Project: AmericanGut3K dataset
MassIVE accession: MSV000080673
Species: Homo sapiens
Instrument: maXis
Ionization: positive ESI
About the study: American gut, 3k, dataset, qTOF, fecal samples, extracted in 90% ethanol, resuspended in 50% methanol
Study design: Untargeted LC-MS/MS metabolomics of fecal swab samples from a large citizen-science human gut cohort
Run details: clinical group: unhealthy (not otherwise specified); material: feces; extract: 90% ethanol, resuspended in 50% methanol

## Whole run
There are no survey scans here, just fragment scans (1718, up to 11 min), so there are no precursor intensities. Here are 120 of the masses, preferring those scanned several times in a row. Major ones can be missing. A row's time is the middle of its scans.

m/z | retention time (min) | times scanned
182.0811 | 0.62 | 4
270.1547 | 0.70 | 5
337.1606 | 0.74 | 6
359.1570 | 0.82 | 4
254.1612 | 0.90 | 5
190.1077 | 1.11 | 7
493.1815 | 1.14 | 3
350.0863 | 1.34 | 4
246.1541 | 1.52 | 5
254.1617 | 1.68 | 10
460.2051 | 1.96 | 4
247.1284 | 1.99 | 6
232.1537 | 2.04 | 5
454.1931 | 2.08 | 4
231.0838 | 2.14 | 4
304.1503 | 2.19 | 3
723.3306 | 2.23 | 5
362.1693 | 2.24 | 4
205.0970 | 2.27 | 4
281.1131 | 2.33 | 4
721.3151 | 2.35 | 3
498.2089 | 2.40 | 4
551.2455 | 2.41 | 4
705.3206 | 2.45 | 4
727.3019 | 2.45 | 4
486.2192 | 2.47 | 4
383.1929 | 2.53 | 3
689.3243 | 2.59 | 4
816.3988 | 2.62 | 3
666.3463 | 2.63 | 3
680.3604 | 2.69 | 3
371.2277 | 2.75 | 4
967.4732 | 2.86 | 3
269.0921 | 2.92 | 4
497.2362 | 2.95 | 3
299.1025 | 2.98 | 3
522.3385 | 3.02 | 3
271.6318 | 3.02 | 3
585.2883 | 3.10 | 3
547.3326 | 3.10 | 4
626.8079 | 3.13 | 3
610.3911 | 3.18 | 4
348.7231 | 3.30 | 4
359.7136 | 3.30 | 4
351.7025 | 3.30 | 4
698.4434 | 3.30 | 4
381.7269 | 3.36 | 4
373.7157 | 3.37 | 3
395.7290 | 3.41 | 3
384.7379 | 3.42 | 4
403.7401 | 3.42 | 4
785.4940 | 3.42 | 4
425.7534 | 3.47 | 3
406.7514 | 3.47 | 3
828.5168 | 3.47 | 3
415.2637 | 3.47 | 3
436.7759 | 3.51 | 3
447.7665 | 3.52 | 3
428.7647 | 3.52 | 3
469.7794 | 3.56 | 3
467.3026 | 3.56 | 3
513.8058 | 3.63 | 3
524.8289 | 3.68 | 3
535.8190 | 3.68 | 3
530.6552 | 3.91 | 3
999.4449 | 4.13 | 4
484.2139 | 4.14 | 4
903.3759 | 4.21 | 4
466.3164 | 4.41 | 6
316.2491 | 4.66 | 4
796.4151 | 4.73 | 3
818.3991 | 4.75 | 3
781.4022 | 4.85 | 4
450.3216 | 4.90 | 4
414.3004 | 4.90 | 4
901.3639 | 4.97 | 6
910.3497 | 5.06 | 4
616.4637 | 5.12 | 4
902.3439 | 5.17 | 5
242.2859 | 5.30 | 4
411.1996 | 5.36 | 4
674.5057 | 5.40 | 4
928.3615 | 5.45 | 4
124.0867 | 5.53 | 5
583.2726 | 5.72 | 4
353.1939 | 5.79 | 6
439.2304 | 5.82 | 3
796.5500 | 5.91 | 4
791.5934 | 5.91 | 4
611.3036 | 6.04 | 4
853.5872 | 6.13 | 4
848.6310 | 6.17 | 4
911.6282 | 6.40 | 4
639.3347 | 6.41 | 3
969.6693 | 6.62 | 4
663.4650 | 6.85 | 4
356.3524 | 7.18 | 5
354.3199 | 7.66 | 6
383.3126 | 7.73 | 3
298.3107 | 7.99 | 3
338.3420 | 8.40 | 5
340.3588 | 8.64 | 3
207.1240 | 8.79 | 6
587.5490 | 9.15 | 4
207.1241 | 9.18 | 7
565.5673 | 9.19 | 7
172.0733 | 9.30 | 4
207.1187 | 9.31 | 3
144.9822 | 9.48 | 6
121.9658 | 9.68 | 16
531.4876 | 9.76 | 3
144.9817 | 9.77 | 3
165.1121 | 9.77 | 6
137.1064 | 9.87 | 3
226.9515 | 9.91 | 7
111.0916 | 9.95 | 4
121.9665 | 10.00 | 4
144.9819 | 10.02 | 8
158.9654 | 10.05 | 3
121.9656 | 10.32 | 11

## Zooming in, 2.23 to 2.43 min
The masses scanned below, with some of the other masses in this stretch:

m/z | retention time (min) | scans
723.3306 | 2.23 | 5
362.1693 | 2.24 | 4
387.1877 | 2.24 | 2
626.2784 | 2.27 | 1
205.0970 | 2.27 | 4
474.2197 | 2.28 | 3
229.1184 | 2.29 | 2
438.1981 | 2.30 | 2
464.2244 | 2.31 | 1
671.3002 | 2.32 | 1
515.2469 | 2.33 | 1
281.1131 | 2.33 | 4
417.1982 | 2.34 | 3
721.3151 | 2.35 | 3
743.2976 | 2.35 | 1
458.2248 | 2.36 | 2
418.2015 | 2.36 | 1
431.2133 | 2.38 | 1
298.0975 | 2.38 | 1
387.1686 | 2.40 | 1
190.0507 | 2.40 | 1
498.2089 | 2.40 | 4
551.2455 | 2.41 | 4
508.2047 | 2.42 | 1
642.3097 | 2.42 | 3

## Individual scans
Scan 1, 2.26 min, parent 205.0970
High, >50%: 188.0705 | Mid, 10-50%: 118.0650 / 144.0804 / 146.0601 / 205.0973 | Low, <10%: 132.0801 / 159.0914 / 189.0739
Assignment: [M+H]+ of Tryptophan (C11H12N2O2); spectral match. NC(Cc1c[nH]c2ccccc12)C(=O)O Could also be O=C(O)CNCc1c[nH]c2ccccc12.
Peaks: 205.0973 = precursor; 188.0705 = C11H10NO2+; 159.0914 = C10H11N2+; 146.0601 = C9H8NO+; 144.0804 = C10H10N+; 132.0801 = C9H10N+; 118.0650 = C8H8N+

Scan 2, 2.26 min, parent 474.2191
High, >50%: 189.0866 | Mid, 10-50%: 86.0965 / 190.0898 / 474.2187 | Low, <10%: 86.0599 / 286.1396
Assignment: C19H32N5O9+; most likely C19H31N5O9 as [M+H]+. No structure assigned.
Peaks: 286.1396 = C12H20N3O5+; 189.0866 = C7H13N2O4+; 86.0965 = C5H12N+; 86.0599 = C4H8NO+

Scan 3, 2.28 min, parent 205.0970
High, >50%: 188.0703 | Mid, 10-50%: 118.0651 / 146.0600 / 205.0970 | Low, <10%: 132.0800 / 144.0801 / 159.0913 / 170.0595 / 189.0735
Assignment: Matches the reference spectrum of Tryptophan. Formula C11H12N2O2, ion [M+H]+, structure c1(CC(N)C(=O)O)c[nH]c2ccccc12. The isomer O=C(O)CNCc1c[nH]c2ccccc12 fits about as well.
Peaks: 205.0970 = precursor; 188.0703 = C11H10NO2+; 170.0595 = C11H8NO+; 159.0913 = C10H11N2+; 146.0600 = C9H8NO+; 144.0801 = C10H10N+; 132.0800 = C9H10N+; 118.0651 = C8H8N+

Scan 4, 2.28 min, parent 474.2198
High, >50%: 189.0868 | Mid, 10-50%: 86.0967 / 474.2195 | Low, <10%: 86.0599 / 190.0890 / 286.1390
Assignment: C19H32N5O9+; most likely C19H31N5O9 as [M+H]+. No structure assigned.
Peaks: 474.2195 = precursor; 286.1390 = C12H20N3O5+; 189.0868 = C7H13N2O4+; 86.0967 = C5H12N+; 86.0599 = C4H8NO+

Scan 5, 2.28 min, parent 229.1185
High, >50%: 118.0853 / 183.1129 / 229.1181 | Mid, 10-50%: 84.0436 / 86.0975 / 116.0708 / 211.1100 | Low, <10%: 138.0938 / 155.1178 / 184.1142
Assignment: [M+H]+ of C10H16N2O4. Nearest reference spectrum Pyroglutamylvaline, C(C)(C)C(NC(=O)C1CCC(=O)N1)C(=O)O; the fit is partial, so an isomer is as likely.
Peaks: 229.1181 = precursor; 183.1129 = C9H15N2O2+; 155.1178 = C8H15N2O+; 118.0853 = C5H12NO2+; 116.0708 = C5H10NO2+; 84.0436 = C4H6NO+

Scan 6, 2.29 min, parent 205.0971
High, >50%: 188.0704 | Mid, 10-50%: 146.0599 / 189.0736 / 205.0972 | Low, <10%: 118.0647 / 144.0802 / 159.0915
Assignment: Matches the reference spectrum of Tryptophan. Formula C11H12N2O2, ion [M+H]+, structure NC(Cc1c[nH]c2ccccc12)C(=O)O. Ambiguous: O=C(O)CNCc1c[nH]c2ccccc12 fits too.
Peaks: 205.0972 = precursor; 188.0704 = C11H10NO2+; 159.0915 = C10H11N2+; 146.0599 = C9H8NO+; 144.0802 = C10H10N+; 118.0647 = C8H8N+

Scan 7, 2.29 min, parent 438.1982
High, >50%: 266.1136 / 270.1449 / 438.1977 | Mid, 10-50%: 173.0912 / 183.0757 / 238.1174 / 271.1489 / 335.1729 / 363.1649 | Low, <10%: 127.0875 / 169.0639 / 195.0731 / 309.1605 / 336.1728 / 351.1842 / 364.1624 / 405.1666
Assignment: C19H28N5O7+; most likely C19H27N5O7 as [M+H]+. No structure assigned. Likely class: Polypeptides.
Peaks: 438.1977 = precursor; 363.1649 = C17H23N4O5+; 270.1449 = C12H20N3O4+; 266.1136 = C12H16N3O4+; 238.1174 = C11H16N3O3+; 183.0757 = C8H11N2O3+; 173.0912 = C7H13N2O3+; 169.0639 = C12H9O+
Ranked candidates for C19H27N5O7 [M+H]+: O=C(O)CNC(=O)C1CCCN1C(=O)C1CCCN1C(=O)CNC(=O)C1CCC(=O)N1 (in silico), p=19%; not listed, p=81%

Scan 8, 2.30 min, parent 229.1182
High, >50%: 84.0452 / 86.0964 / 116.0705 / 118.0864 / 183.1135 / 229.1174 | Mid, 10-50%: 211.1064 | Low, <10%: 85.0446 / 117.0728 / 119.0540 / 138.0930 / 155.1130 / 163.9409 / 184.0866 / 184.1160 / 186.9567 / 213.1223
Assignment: C10H17N2O4+; most likely C10H16N2O4 as [M+H]+. No structure assigned. Likely class: Carboxylic acids and derivatives. A better scan would help confirm this.
Peaks: 229.1174 = precursor; 211.1064 = C10H15N2O3+; 118.0864 = C5H12NO2+; 116.0705 = C5H10NO2+; 86.0964 = C5H12N+; 84.0452 = C4H6NO+
Ranked candidates for C10H16N2O4 [M+H]+: Pyroglutamylvaline, CC(C)C(NC(=O)C1CCC(=O)N1)C(=O)O, p=28%; 3-(3,6-dioxo-5-propan-2-ylpiperazin-2-yl)propanoic acid, CC(C)C1NC(=O)C(CCC(=O)O)NC1=O, p=10%; not listed, p=62%

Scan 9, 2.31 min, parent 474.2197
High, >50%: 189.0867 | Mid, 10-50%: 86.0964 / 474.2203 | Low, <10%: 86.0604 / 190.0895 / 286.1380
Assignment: C19H32N5O9+; most likely C19H31N5O9 as [M+H]+. No structure assigned.
Peaks: 474.2203 = precursor; 286.1380 = C12H20N3O5+; 189.0867 = C7H13N2O4+; 86.0964 = C5H12N+; 86.0604 = C4H8NO+

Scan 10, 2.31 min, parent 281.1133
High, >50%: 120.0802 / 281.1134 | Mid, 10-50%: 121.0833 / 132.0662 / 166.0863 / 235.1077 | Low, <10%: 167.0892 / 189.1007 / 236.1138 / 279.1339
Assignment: [M+H]+ of C13H16N2O5; probably Asp-Phe, NC(CC(=O)O)C(=O)NC(Cc1ccccc1)C(=O)O or a near isomer.
Peaks: 281.1134 = precursor; 235.1077 = C12H15N2O3+; 166.0863 = C9H12NO2+; 132.0662 = C5H10NO3+; 120.0802 = C8H10N+

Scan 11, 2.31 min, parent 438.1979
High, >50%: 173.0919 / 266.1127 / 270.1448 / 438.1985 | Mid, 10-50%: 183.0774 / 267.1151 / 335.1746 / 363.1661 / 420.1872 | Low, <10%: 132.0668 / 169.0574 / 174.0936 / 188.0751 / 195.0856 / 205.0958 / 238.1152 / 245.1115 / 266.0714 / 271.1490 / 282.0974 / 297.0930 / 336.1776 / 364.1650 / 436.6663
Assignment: C19H28N5O7+; most likely C19H27N5O7 as [M+H]+. No structure assigned.
Peaks: 438.1985 = precursor; 420.1872 = C19H26N5O6+; 363.1661 = C17H23N4O5+; 282.0974 = C13H16NO6+; 270.1448 = C12H20N3O4+; 266.1127 = C12H16N3O4+; 266.0714 = C6H12N5O7+; 205.0958 = C11H13N2O2+; 195.0856 = C7H15O6+; 173.0919 = C7H13N2O3+
Ranked candidates for C19H27N5O7 [M+H]+: O=C(O)CNC(=O)C1CCCN1C(=O)C1CCCN1C(=O)CNC(=O)C1CCC(=O)N1 (in silico), p=19%; not listed, p=81%

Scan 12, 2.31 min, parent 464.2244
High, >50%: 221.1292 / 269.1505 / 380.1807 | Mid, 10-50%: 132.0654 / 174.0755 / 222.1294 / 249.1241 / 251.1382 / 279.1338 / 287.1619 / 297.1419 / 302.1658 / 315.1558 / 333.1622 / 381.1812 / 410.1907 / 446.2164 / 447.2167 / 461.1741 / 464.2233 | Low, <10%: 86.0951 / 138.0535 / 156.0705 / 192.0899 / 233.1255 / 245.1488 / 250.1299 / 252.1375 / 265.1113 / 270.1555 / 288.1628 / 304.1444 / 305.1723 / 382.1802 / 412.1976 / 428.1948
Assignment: C19H34N3O10+; most likely C19H33N3O10 as [M+H]+. No structure assigned.
Peaks: 464.2233 = precursor; 410.1907 = C19H28N3O7+; 382.1802 = C14H28N3O9+; 380.1807 = C18H26N3O6+; 315.1558 = C14H23N2O6+; 287.1619 = C16H21N3O2+•; 269.1505 = C16H19N3O+•; 252.1375 = C17H18NO+; 251.1382 = C13H19N2O3+; 245.1488 = C11H21N2O4+; 174.0755 = C7H12NO4+; 132.0654 = C5H10NO3+
Ranked candidates for C19H33N3O10 [M+H]+: CCC(C)C(NC(=O)CNCC(=O)C(O)C(O)C(O)CO)C(=O)N1CC(O)CC1C(=O)O (in silico), p=5%; CC(C)CC(NC(=O)CNCC(=O)C(O)C(O)C(O)CO)C(=O)N1CC(O)CC1C(=O)O (in silico), p=5%; not listed, p=90%

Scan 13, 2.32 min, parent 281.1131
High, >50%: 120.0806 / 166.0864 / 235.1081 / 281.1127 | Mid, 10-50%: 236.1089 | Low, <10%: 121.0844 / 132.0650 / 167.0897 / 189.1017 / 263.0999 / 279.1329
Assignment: C13H16N2O5, [M+H]+: Asp-Phe or an isomer (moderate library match). NC(CC(=O)O)C(=O)NC(Cc1ccccc1)C(=O)O.
Peaks: 281.1127 = precursor; 235.1081 = C12H15N2O3+; 166.0864 = C9H12NO2+; 120.0806 = C8H10N+

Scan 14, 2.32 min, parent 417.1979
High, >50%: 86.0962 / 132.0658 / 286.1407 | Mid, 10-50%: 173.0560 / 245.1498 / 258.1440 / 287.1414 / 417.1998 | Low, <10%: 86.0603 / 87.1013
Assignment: C17H29N4O8+; most likely C17H28N4O8 as [M+H]+. No structure assigned.
Peaks: 258.1440 = C11H20N3O4+; 245.1498 = C11H21N2O4+; 173.0560 = C6H9N2O4+; 132.0658 = C5H10NO3+; 86.0962 = C5H12N+; 86.0603 = C4H8NO+
Ranked candidates for C17H28N4O8 [M+H]+: CCC(C)C(NC(=O)C(CC(=O)O)NC(=O)CN)C(=O)N1CC(O)CC1C(=O)O (in silico), p=7%; CC(C)CC(NC(=O)CNC(=O)C(N)CC(=O)O)C(=O)N1CC(O)CC1C(=O)O (in silico), p=7%; CCC(C)C(NC(=O)CNC(=O)C(N)CC(=O)O)C(=O)N1CC(O)CC1C(=O)O (in silico), p=4%; not listed, p=82%

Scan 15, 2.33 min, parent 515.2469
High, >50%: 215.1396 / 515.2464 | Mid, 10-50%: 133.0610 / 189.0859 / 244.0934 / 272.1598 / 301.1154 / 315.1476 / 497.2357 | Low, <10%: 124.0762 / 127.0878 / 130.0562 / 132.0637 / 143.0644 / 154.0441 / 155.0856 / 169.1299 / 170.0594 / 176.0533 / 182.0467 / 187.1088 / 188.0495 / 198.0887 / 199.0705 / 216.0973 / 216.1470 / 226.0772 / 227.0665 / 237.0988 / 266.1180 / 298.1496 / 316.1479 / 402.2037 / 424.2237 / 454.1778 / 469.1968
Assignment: Tentative composition C21H35N6O9+. Another ion of the same compound would help confirm this.
Peaks: 515.2464 = precursor; 497.2357 = C21H33N6O8+; 454.1778 = C18H26N6O8+•; 301.1154 = C13H19NO7+•; 272.1598 = C12H22N3O4+; 266.1180 = C17H16NO2+; 216.0973 = C8H14N3O4+; 215.1396 = C10H19N2O3+; 199.0705 = C8H11N2O4+; 189.0859 = C7H13N2O4+; 170.0594 = C11H8NO+; 155.0856 = C12H11+; 133.0610 = C4H9N2O3+; 124.0762 = C7H10NO+

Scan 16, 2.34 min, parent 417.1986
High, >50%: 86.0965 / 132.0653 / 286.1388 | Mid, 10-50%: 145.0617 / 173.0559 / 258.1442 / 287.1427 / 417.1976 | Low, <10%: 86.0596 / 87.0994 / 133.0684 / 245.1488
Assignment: C17H29N4O8+; most likely C17H28N4O8 as [M+H]+. No structure assigned.
Peaks: 417.1976 = precursor; 286.1388 = C12H20N3O5+; 258.1442 = C11H20N3O4+; 245.1488 = C11H21N2O4+; 173.0559 = C6H9N2O4+; 132.0653 = C5H10NO3+; 86.0965 = C5H12N+; 86.0596 = C4H8NO+
Ranked candidates for C17H28N4O8 [M+H]+: CCC(C)C(NC(=O)C(CC(=O)O)NC(=O)CN)C(=O)N1CC(O)CC1C(=O)O (in silico), p=7%; CC(C)CC(NC(=O)CNC(=O)C(N)CC(=O)O)C(=O)N1CC(O)CC1C(=O)O (in silico), p=7%; CCC(C)C(NC(=O)CNC(=O)C(N)CC(=O)O)C(=O)N1CC(O)CC1C(=O)O (in silico), p=4%; not listed, p=82%

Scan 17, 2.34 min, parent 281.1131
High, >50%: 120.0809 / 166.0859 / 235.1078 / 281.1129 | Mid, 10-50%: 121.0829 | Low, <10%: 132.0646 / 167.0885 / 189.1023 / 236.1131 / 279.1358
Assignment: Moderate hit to Asp-Phe, NC(CC(=O)O)C(=O)NC(Cc1ccccc1)C(=O)O; C13H16N2O5 as [M+H]+. The formula is firmer than the structure.
Peaks: 281.1129 = precursor; 235.1078 = C12H15N2O3+; 166.0859 = C9H12NO2+; 120.0809 = C8H10N+

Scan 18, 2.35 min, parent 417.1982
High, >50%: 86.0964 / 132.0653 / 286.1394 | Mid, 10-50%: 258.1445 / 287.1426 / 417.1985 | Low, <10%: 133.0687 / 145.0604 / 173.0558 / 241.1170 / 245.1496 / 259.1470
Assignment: C17H29N4O8+; most likely C17H28N4O8 as [M+H]+. No structure assigned. Likely class: Carboxylic acids and derivatives.
Peaks: 417.1985 = precursor; 286.1394 = C12H20N3O5+; 258.1445 = C11H20N3O4+; 245.1496 = C11H21N2O4+; 241.1170 = C11H17N2O4+; 173.0558 = C6H9N2O4+; 145.0604 = C5H9N2O3+; 132.0653 = C5H10NO3+; 86.0964 = C5H12N+
Ranked candidates for C17H28N4O8 [M+H]+: CCC(C)C(NC(=O)C(CC(=O)O)NC(=O)CN)C(=O)N1CC(O)CC1C(=O)O (in silico), p=7%; CC(C)CC(NC(=O)CNC(=O)C(N)CC(=O)O)C(=O)N1CC(O)CC1C(=O)O (in silico), p=7%; CCC(C)C(NC(=O)CNC(=O)C(N)CC(=O)O)C(=O)N1CC(O)CC1C(=O)O (in silico), p=4%; not listed, p=82%

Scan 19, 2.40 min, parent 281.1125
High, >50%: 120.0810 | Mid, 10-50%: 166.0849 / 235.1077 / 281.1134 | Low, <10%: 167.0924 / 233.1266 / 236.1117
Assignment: C13H17N2O5+; most likely C13H16N2O5 as [M+H]+. No structure assigned. A better scan would help confirm this.
Peaks: 281.1134 = precursor; 235.1077 = C12H15N2O3+; 166.0849 = C9H12NO2+; 120.0810 = C8H10N+
Ranked candidates for C13H16N2O5 [M+H]+: Asp-Phe, NC(CC(=O)O)C(=O)NC(Cc1ccccc1)C(=O)O, p=23%; H-phe-asp-oh, NC(Cc1ccccc1)C(=O)NC(CC(=O)O)C(=O)O, p=12%; beta-aspartyl-phenylalanine, NC(CC(=O)NC(Cc1ccccc1)C(=O)O)C(=O)O, p=10%; COC(=O)NCC(=O)NC(Cc1ccccc1)C(=O)O, p=3%; not listed, p=52%

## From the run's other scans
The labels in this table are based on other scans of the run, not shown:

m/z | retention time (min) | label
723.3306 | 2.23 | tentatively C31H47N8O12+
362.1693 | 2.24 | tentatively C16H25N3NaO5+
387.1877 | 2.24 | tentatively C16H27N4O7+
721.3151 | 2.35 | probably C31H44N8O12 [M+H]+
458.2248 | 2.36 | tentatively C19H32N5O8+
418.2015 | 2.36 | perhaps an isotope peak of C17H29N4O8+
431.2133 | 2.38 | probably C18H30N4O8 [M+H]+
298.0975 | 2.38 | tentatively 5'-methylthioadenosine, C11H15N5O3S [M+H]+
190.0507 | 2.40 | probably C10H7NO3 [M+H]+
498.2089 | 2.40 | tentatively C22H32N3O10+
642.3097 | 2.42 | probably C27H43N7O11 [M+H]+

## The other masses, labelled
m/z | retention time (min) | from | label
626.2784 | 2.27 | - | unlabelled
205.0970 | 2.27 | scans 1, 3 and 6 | putatively Tryptophan or an isomer, C11H12N2O2 [M+H]+
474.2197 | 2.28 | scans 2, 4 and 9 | probably C19H31N5O9 [M+H]+
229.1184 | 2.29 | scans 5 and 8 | tentatively Pyroglutamylvaline or an isomer, C10H16N2O4 [M+H]+
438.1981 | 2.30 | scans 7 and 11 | probably C19H27N5O7 [M+H]+
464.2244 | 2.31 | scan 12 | probably C19H33N3O10 [M+H]+
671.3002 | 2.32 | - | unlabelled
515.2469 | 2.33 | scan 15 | tentatively C21H35N6O9+
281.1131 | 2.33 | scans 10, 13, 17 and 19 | likely Asp-Phe or an isomer, C13H16N2O5 [M+H]+
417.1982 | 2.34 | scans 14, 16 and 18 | probably C17H28N4O8 [M+H]+
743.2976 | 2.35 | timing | probably [M+Na]+ of the molecule that gives 721.3151 (C31H44N8O12)
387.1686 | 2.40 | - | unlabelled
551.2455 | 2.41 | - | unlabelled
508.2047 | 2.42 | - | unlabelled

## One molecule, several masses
- At 2.35 min, 2 masses probably come from one molecule, C31H44N8O12: 721.3151 [M+H]+ and 743.2976 [M+Na]+.